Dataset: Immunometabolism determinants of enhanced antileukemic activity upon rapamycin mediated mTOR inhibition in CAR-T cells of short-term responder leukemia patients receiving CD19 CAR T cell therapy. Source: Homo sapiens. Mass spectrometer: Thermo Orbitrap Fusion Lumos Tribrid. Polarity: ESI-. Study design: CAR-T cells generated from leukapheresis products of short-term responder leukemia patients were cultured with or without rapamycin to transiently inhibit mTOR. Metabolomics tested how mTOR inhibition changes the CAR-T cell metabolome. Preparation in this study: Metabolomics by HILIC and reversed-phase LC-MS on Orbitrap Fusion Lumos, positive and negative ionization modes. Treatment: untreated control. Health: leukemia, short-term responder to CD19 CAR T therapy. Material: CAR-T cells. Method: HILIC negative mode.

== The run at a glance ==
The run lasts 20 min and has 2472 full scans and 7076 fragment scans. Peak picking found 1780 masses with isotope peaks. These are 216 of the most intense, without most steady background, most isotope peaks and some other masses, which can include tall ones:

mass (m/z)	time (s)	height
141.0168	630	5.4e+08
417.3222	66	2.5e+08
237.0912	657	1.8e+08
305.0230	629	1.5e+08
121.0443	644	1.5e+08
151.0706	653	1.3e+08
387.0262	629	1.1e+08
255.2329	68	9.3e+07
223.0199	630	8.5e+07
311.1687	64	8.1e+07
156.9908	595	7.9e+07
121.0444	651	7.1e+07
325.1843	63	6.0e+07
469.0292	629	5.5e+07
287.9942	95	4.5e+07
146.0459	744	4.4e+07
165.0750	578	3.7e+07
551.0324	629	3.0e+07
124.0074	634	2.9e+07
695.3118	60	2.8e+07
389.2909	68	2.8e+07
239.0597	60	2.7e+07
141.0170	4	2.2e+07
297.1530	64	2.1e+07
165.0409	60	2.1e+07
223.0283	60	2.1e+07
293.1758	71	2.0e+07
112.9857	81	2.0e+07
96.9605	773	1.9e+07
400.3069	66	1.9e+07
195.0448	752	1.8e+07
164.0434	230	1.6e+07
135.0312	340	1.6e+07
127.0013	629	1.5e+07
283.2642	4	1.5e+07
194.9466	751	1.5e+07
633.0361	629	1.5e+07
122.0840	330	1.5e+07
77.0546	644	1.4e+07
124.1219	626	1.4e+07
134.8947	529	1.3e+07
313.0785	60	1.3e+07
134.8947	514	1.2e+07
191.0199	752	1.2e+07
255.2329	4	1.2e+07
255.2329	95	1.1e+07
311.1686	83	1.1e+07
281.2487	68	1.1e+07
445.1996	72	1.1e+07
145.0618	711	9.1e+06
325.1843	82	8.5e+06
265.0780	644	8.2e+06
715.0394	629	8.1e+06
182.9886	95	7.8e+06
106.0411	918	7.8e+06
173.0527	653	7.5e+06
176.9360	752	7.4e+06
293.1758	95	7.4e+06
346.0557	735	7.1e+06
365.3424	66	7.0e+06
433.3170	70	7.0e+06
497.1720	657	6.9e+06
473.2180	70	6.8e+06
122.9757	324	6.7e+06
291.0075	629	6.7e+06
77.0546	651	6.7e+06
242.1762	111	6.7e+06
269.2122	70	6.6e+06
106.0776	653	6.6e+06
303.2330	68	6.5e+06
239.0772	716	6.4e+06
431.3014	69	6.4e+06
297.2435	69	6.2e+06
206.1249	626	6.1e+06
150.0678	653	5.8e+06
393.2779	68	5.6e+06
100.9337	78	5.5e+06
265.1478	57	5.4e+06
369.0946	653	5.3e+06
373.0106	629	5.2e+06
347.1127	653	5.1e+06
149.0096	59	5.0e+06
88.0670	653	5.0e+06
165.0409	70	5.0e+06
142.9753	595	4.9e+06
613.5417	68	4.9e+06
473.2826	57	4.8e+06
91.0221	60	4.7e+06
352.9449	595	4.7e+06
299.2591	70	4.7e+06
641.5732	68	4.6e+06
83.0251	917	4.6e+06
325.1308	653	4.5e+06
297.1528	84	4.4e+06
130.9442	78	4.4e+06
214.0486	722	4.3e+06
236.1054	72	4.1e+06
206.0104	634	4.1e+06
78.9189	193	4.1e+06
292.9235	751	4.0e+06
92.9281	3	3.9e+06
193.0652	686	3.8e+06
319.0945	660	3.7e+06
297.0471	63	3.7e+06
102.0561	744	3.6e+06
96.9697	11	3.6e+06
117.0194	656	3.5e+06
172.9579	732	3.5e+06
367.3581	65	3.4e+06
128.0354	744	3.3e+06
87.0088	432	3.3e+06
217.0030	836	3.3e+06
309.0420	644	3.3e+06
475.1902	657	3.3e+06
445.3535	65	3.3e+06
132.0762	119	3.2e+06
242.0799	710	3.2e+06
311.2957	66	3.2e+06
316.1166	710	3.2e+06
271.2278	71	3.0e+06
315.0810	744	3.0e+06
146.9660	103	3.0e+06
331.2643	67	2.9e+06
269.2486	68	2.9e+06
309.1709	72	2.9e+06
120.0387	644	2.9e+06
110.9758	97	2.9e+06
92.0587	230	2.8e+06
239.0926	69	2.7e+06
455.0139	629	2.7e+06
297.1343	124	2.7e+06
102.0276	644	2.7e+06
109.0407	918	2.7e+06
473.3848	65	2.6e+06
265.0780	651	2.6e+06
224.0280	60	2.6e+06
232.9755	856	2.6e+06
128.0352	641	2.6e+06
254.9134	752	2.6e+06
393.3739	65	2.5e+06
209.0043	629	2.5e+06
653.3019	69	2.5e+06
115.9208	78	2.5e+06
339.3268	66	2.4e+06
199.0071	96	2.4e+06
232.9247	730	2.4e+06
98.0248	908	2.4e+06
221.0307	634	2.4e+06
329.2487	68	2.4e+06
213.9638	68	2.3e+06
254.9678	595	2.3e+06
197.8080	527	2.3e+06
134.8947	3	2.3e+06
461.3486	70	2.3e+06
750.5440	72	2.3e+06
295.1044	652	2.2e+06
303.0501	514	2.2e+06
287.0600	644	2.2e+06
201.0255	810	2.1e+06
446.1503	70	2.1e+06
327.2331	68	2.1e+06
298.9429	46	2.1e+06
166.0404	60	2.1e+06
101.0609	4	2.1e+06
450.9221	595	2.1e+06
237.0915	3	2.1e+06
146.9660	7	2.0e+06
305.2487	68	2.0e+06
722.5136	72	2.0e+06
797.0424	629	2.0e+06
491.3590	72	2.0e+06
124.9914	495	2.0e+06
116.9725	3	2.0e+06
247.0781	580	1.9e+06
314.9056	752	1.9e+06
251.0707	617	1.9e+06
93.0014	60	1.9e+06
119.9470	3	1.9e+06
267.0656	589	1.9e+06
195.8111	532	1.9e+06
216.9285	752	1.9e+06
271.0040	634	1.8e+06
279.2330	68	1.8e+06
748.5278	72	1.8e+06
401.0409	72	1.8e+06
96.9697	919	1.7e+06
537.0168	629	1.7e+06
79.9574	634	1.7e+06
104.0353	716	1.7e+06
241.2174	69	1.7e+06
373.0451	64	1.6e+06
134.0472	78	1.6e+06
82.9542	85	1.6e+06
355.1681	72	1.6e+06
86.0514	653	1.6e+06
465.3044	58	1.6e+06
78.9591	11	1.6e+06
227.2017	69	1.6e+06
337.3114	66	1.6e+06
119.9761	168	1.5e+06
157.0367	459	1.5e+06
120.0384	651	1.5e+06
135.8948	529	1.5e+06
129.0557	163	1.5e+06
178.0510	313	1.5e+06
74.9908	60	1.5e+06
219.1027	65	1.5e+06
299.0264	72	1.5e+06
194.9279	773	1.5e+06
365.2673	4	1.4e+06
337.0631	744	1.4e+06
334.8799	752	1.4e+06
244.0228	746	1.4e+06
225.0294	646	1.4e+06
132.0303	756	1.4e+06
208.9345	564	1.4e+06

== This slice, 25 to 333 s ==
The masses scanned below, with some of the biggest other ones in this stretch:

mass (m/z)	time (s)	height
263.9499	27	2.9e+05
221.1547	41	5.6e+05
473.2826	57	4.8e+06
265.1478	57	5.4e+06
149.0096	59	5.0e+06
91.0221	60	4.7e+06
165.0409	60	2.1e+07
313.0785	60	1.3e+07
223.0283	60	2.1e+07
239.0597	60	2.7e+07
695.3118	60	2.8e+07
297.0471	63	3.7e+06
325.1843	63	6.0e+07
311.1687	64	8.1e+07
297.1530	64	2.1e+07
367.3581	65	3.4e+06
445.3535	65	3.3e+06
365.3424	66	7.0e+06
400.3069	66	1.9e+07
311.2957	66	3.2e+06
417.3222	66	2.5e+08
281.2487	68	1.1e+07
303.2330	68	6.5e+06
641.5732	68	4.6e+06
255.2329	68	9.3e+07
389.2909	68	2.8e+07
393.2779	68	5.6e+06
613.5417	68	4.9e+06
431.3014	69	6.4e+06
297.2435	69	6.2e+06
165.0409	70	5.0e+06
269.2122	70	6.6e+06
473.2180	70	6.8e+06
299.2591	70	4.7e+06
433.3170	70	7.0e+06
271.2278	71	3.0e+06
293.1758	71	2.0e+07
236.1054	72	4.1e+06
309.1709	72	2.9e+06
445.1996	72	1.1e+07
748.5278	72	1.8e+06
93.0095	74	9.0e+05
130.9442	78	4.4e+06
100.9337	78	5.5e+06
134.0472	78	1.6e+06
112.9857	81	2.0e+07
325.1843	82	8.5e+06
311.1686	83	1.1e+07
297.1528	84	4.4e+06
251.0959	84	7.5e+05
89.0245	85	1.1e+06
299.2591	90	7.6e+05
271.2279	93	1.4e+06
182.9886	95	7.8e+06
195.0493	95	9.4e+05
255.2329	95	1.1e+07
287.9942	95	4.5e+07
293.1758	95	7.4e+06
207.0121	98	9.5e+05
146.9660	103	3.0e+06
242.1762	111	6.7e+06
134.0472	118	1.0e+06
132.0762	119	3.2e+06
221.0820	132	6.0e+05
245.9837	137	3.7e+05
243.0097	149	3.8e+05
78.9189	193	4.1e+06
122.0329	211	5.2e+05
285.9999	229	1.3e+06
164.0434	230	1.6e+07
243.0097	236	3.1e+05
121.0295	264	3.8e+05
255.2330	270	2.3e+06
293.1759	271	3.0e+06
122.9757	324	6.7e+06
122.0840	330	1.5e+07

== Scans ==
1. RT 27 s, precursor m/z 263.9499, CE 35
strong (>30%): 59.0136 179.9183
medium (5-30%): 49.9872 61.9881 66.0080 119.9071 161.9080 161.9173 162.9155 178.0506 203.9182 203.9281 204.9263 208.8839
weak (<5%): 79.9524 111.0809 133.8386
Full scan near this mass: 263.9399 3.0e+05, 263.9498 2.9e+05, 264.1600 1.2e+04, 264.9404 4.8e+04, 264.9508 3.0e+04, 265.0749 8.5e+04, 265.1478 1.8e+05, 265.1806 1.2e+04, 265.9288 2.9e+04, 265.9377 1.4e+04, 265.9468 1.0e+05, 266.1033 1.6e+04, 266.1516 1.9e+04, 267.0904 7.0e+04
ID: Reads as inorganic or metal-containing ion. Estimated probability 0.80. The spectrum may be mixed.

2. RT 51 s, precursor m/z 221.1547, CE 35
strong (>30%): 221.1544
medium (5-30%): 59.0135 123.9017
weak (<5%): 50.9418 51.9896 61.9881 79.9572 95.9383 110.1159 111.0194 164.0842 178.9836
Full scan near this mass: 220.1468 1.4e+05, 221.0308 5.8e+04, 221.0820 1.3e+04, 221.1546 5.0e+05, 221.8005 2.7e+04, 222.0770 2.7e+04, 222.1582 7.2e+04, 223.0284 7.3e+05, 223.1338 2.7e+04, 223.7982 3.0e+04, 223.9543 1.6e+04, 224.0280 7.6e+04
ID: The ion is C14H21O2-.

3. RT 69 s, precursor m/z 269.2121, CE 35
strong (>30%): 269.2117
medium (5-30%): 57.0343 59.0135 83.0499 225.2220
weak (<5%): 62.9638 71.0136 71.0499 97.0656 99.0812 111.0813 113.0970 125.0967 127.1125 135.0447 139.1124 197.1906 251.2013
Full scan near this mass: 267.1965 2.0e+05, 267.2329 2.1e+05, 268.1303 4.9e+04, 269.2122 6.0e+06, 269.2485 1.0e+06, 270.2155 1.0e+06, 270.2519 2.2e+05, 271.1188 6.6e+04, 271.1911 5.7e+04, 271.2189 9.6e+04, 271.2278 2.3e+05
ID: Peaks explained: 225.2220 C15H29O-, 97.0656 C6H9O-, 83.0499 C5H7O-, 71.0499 C4H7O-, 59.0135 C2H3O2-, 57.0343 C3H5O-. Likely formula C16H30O3 ([M-H]-, ion C16H29O3-). Estimated probability 0.97. Likely class: Fatty Acyls.

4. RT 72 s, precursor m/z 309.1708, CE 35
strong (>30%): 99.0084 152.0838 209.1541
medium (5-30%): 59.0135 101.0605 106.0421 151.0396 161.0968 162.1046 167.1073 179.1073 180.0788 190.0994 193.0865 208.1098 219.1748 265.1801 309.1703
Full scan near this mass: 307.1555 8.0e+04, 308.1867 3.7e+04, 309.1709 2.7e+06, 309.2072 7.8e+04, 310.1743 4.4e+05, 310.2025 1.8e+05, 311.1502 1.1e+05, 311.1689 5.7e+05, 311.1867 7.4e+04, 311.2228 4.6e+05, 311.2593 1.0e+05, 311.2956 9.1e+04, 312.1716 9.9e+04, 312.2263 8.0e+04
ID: Likely formula C17H26O5 ([M-H]-, ion C17H25O5-). Estimated probability 0.72.

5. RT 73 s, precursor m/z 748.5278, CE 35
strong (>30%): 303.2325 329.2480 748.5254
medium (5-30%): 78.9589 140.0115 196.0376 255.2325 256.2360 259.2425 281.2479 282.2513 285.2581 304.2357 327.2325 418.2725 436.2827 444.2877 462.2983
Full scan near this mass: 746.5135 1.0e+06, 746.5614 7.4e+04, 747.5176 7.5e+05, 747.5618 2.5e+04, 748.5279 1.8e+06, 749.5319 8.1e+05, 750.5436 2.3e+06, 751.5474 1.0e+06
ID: Marker ions: 329.2480 fatty acyl carboxylate 22:5, 78.9589 metaphosphate. C43H76NO7P, [M-H]-: PE O-38:6 or an isomer (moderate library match). Only the total of carbons and double bonds is known. Class: ether phosphatidylethanolamine.

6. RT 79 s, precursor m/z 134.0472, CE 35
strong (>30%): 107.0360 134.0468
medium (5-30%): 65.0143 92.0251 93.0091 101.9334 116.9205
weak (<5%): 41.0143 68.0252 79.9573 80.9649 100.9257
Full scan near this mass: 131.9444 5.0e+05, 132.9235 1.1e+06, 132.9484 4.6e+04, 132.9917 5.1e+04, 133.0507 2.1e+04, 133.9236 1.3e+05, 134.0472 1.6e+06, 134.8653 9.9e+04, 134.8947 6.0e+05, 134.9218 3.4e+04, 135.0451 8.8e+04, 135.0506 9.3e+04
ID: Fragments: 107.0360 C4H3N4-, 92.0251 C4H2N3-. [M-H]-, C5H5N5, Nc1ncnc2[nH]cnc12, Adenine [level 2] Regioisomers cannot be ruled out by MS2. (Organoheterocyclic compounds / Imidazopyrimidines)

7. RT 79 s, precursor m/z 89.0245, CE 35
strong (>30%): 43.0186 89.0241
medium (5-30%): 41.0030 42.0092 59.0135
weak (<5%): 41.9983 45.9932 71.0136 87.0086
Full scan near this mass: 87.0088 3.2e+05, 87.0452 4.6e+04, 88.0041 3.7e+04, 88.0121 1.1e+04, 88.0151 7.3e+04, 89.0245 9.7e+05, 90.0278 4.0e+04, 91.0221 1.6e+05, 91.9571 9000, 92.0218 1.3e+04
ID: Assigned ions: 59.0135 C2H3O2-, 43.0186 C2H3O-, 41.0030 C2HO-. The ion is C3H5O3-. Estimated probability 1.00.

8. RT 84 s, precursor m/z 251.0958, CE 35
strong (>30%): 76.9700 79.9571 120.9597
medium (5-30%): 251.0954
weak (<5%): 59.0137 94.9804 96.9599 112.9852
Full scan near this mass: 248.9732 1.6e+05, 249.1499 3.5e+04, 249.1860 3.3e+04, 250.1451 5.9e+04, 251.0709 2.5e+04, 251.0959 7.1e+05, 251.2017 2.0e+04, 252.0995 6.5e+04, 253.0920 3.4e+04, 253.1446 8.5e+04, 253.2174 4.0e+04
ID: Assigned product ions: 120.9597 C2HO4S-, 76.9700 CHO2S-. Likely formula C10H20O5S ([M-H]-, ion C10H19O5S-). Estimated probability 0.99. Likely class: Organic sulfonic acids and derivatives.
Structure candidates for C10H20O5S [M-H]-, most likely first:
- 47% 2-octoxy-2-oxoethanesulfonic acid, CCCCCCCCOC(=O)CS(=O)(=O)O
- 6% 2-(6-methylheptoxy)-2-oxoethanesulfonic acid, CC(C)CCCCCOC(=O)CS(=O)(=O)O
- 5% CCCCC(CC)COC(=O)CS(=O)(=O)O (in silico)
- 42% other

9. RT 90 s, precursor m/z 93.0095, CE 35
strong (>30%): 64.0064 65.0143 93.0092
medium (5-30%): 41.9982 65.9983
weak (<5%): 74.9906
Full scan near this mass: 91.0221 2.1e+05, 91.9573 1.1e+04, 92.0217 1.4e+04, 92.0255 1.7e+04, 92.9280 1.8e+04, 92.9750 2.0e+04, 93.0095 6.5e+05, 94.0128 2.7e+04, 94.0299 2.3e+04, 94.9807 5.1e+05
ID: Peaks explained: 65.9983 C3NO-, 65.0143 C3HN2-. Likely formula C4H2N2O ([M-H]-, ion C4HN2O-). Estimated probability 0.99.
Structure candidates for C4H2N2O [M-H]-, most likely first:
- 44% 2-(hydroxymethylidene)propanedinitrile, N#CC(C#N)=CO
- 56% other

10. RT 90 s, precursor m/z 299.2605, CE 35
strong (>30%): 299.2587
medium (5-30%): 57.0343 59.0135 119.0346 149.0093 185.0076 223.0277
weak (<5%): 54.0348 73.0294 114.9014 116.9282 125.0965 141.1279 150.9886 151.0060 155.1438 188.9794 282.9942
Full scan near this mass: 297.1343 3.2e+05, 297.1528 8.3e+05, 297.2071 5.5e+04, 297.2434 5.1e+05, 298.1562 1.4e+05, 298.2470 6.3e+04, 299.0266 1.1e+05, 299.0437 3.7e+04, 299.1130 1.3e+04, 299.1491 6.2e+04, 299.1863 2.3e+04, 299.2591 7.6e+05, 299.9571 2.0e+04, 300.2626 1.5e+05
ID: Ion formula probably C18H35O3-. This scan alone may not settle the call.

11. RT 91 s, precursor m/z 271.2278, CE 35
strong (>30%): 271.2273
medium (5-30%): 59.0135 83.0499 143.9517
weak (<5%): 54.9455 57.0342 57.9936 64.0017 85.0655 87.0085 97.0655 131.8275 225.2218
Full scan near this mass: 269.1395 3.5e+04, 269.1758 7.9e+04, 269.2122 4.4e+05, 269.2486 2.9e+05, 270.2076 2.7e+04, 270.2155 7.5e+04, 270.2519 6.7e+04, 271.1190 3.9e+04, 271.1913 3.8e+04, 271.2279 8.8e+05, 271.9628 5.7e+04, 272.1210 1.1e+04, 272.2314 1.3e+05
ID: Peaks explained: 83.0499 C5H7O-, 59.0135 C2H3O2-. The ion is C16H31O3-. Estimated probability 0.97.

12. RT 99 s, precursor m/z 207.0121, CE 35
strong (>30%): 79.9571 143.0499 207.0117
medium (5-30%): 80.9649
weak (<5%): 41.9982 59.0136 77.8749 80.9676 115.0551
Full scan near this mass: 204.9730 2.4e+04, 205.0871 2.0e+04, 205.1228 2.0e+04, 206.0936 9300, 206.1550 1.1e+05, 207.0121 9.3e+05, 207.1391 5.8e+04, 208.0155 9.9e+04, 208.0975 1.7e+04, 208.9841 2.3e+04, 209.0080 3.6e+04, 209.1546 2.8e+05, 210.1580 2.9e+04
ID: Fragments: 143.0499 C10H7O-, 80.9649 HO3S-, 59.0136 C2H3O2-. [M-H]- of C10H8O3S; best candidate, uncertain: 2-Naphthalenesulfonic acid, O=S(=O)(O)c1ccc2ccccc2c1. Estimated probability 0.58.
Structure candidates for C10H8O3S [M-H]-, most likely first:
- 58% 2-Naphthalenesulfonic acid, O=S(=O)(O)c1ccc2ccccc2c1
- 20% 1-naphthalenesulfonate, O=S(=O)(O)c1cccc2ccccc12
- 22% other

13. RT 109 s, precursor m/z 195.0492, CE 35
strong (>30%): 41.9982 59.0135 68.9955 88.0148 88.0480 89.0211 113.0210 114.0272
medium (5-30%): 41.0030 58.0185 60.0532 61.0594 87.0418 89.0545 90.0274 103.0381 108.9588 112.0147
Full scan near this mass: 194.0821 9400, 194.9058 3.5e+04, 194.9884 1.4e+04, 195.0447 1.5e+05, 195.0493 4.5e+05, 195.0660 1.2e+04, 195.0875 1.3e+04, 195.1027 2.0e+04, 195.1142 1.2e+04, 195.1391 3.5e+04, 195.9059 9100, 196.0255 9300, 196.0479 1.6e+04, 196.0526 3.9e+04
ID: Fragments with one fitting formula: 59.0135 C2H3O2-, 41.0030 C2HO-.

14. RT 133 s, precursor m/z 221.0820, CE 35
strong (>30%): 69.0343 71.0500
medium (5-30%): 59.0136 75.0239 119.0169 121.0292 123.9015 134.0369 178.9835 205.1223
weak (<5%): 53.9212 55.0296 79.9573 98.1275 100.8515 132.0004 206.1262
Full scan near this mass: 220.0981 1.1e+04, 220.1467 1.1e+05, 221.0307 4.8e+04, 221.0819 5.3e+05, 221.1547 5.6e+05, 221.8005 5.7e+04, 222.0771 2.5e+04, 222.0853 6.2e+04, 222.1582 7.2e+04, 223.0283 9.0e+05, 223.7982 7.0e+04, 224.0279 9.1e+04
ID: Likely formula C12H14O4 ([M-H]-, ion C12H13O4-). Estimated probability 0.89. The spectrum may be mixed.
Structure candidates for C12H14O4 [M-H]-, most likely first:
- 15% Monobutyl phthalate, CCCCOC(=O)c1ccccc1C(=O)O
- 4% Diethyl phthalate, CCOC(=O)c1ccccc1C(=O)OCC
- 81% other

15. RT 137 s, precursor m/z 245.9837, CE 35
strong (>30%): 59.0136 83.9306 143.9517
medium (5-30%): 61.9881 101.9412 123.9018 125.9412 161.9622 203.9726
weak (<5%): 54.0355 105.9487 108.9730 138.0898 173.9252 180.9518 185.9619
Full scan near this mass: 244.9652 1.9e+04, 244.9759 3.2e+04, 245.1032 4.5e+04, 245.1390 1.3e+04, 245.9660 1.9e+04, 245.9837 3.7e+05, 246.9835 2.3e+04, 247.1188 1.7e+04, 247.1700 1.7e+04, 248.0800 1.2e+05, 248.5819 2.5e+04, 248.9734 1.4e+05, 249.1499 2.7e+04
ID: Reads as inorganic or metal-containing ion. Estimated probability 0.80.

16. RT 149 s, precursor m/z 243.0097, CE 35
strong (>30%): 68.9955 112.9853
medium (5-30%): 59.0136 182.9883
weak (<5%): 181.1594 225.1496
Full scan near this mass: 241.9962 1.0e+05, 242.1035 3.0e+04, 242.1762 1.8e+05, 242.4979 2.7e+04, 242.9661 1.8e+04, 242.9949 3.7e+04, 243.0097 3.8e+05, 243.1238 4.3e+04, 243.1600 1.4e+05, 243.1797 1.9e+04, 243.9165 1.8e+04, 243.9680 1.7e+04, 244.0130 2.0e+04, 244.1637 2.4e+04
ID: Ion formula probably C5H5F6O4-. Estimated probability 0.66.
Structure candidates for C3H2F6O2 [M+CH3COO]-, most likely first:
- 40% 1,1,1,3,3,3-hexafluoropropane-2,2-diol, OC(O)(C(F)(F)F)C(F)(F)F
- 60% other

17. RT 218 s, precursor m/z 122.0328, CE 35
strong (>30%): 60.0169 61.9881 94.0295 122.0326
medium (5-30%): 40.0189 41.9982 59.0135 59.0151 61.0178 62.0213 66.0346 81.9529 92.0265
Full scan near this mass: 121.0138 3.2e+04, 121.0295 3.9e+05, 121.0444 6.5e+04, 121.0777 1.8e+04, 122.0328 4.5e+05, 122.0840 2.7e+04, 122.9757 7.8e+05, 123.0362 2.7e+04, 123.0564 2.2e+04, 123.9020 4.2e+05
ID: Ion formula probably C7H5O2-. The selected precursor is its M+1 isotope peak.

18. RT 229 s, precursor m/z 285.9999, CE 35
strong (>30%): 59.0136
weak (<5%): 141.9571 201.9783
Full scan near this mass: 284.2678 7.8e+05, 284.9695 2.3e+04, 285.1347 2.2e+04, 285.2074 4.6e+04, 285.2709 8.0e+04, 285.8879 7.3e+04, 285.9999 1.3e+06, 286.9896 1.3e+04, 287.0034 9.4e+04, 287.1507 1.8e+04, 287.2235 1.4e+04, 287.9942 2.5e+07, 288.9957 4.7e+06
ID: Fragments with one fitting formula: 59.0136 C2H3O2-. Ranked ion formulas (unconfirmed): C5H10N3O7P2-, score 0.16; C6H10ClN3O6P-, score 0.11.

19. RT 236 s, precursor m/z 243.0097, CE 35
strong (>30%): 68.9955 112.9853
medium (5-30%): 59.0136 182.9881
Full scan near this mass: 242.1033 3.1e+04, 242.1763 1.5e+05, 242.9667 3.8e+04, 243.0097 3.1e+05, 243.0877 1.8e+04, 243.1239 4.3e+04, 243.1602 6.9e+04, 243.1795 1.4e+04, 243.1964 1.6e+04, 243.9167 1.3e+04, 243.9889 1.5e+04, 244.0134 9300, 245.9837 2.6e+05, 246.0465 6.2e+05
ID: Assigned product ions: 182.9881 C3HF6O2-, 112.9853 C2F3O2-, 68.9955 CF3-. Ion formula probably C5H5F6O4-. Estimated probability 0.66.
Structure candidates for C3H2F6O2 [M+CH3COO]-, most likely first:
- 55% 1,1,1,3,3,3-hexafluoropropane-2,2-diol, OC(O)(C(F)(F)F)C(F)(F)F
- 45% other

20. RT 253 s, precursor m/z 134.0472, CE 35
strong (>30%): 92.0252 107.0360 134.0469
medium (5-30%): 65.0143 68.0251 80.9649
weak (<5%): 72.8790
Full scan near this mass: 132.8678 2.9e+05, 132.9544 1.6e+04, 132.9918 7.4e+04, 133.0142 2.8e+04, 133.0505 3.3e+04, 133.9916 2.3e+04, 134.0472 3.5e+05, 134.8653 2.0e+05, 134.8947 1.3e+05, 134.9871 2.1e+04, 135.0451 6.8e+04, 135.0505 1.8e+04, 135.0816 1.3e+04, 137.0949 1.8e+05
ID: Precursor loses HCN to 107.0360. Assigned ions: 107.0360 C4H3N4-, 92.0252 C4H2N3-. [M-H]- of C5H5N5; probably Adenine, Nc1nc[nH]c2ncnc1-2 or a near isomer. Estimated probability 0.73.
Structure candidates for C5H5N5 [M-H]-, most likely first:
- 46% Adenine, Nc1nc[nH]c2ncnc1-2
- 54% other

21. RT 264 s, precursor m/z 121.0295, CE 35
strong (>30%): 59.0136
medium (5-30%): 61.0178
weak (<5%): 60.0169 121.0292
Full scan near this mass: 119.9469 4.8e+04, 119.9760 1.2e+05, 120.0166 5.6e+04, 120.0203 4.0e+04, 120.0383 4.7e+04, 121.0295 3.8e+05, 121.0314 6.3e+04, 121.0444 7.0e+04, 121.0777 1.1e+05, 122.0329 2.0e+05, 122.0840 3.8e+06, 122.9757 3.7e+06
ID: Unassigned.

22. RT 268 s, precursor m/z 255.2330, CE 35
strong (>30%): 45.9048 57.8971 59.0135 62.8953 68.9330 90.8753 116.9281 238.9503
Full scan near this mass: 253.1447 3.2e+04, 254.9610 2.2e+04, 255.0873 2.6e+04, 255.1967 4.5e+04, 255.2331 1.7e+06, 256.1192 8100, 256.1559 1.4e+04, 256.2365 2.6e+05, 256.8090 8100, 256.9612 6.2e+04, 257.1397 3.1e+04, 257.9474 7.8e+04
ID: Ion formula probably C16H31O2-. Much of the strong signal is not assigned to this ion.

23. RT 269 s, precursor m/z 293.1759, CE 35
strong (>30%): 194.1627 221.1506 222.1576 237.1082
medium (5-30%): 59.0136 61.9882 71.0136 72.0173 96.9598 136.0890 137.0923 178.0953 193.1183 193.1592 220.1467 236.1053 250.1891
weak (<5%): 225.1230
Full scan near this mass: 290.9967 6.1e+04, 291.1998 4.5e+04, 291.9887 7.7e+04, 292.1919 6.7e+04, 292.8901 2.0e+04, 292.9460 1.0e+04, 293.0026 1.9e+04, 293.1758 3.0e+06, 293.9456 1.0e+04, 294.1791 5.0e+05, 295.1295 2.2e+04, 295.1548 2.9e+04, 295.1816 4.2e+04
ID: Peaks explained: 193.1592 C13H21O-, 71.0136 C3H3O2-, 59.0136 C2H3O2-. Ion formula probably C17H25O4-. Much of the strong signal is not assigned to this ion.

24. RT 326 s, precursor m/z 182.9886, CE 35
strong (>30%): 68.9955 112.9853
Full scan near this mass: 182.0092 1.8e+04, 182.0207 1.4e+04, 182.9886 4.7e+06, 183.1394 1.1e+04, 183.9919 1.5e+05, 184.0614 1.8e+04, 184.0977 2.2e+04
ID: Assigned product ions: 112.9853 C2F3O2-, 68.9955 CF3-. The ion is C3HF6O2-. Estimated probability 0.92.

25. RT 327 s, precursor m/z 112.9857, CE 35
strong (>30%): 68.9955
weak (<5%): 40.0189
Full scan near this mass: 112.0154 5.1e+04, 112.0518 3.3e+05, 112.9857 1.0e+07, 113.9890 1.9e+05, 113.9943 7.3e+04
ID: The ion is C2F3O2-. Estimated probability 1.00. Likely class: Carboxylic acids and derivatives. May be an in-source fragment.

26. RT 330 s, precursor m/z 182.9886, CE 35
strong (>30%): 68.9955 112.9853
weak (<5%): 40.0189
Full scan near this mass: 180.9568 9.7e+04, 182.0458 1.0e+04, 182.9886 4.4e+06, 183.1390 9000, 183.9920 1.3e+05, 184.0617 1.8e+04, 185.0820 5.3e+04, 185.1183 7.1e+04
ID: The ion is C3HF6O2-. Estimated probability 0.94.

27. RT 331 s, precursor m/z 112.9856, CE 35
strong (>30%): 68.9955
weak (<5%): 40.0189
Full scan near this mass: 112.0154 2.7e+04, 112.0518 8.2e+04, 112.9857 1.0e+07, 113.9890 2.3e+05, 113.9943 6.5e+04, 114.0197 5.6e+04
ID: The ion is C2F3O2-. Estimated probability 1.00. Likely class: Carboxylic acids and derivatives. May be an in-source fragment.

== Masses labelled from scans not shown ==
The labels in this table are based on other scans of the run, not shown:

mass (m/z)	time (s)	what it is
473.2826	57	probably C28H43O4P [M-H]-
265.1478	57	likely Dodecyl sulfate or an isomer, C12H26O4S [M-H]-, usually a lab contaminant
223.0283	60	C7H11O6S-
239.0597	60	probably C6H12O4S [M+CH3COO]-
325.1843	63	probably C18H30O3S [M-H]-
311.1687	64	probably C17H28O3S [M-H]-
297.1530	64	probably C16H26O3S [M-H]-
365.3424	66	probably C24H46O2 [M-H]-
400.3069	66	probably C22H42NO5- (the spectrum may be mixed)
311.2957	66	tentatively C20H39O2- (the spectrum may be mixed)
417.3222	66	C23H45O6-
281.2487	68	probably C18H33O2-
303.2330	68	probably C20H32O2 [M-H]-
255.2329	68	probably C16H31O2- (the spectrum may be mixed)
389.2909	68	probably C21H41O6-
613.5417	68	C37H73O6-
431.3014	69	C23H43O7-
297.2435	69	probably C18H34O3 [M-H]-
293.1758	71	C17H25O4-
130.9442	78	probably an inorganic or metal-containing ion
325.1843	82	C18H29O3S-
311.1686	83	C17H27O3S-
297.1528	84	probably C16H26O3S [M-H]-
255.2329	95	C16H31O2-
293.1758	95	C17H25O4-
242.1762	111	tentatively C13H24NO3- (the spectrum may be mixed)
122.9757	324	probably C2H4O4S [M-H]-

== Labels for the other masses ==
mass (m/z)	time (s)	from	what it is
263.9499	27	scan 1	probably an inorganic or metal-containing ion
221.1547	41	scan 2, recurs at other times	probably C14H21O2- (perhaps background, or a peak's tail)
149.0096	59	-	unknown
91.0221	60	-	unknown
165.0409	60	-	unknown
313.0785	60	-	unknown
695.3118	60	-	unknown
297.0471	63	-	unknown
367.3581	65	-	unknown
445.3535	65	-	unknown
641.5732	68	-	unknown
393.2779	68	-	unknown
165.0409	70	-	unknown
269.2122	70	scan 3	probably C16H30O3 [M-H]-
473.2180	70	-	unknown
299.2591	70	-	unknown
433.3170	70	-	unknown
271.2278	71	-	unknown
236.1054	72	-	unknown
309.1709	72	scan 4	probably C17H26O5 [M-H]-
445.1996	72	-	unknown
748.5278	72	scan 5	tentatively PE O-38:6 or an isomer, C43H76NO7P [M-H]-
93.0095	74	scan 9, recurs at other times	probably C4H2N2O [M-H]- (perhaps background, or a peak's tail)
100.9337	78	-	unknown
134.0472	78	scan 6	putatively Adenine, C5H5N5 [M-H]-
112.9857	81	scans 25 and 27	C2F3O2-
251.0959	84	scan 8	probably C10H20O5S [M-H]-
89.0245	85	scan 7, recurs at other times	C3H5O3- (perhaps background, or a peak's tail)
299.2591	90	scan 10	tentatively C18H35O3-
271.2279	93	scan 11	C16H31O3-
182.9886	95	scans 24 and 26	C3HF6O2-
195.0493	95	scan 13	unknown
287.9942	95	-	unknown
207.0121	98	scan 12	tentatively 2-Naphthalenesulfonic acid, C10H8O3S [M-H]-, usually a lab contaminant
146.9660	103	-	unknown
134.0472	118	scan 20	likely Adenine or an isomer, C5H5N5 [M-H]-
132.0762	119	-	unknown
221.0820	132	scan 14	probably C12H14O4 [M-H]- (the spectrum may be mixed)
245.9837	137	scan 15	probably an inorganic or metal-containing ion
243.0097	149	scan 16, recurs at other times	tentatively C5H5F6O4- (perhaps background, or a peak's tail)
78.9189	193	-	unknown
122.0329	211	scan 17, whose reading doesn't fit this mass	unknown
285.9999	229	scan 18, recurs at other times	unknown (perhaps background, or a peak's tail)
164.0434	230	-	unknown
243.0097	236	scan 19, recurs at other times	tentatively C5H5F6O4- (perhaps background, or a peak's tail)
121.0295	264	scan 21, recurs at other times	unknown (perhaps background, or a peak's tail)
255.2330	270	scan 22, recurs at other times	tentatively C16H31O2- (the spectrum may be mixed) (perhaps background, or a peak's tail)
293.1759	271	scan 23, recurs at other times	tentatively C17H25O4- (the spectrum may be mixed) (perhaps background, or a peak's tail)
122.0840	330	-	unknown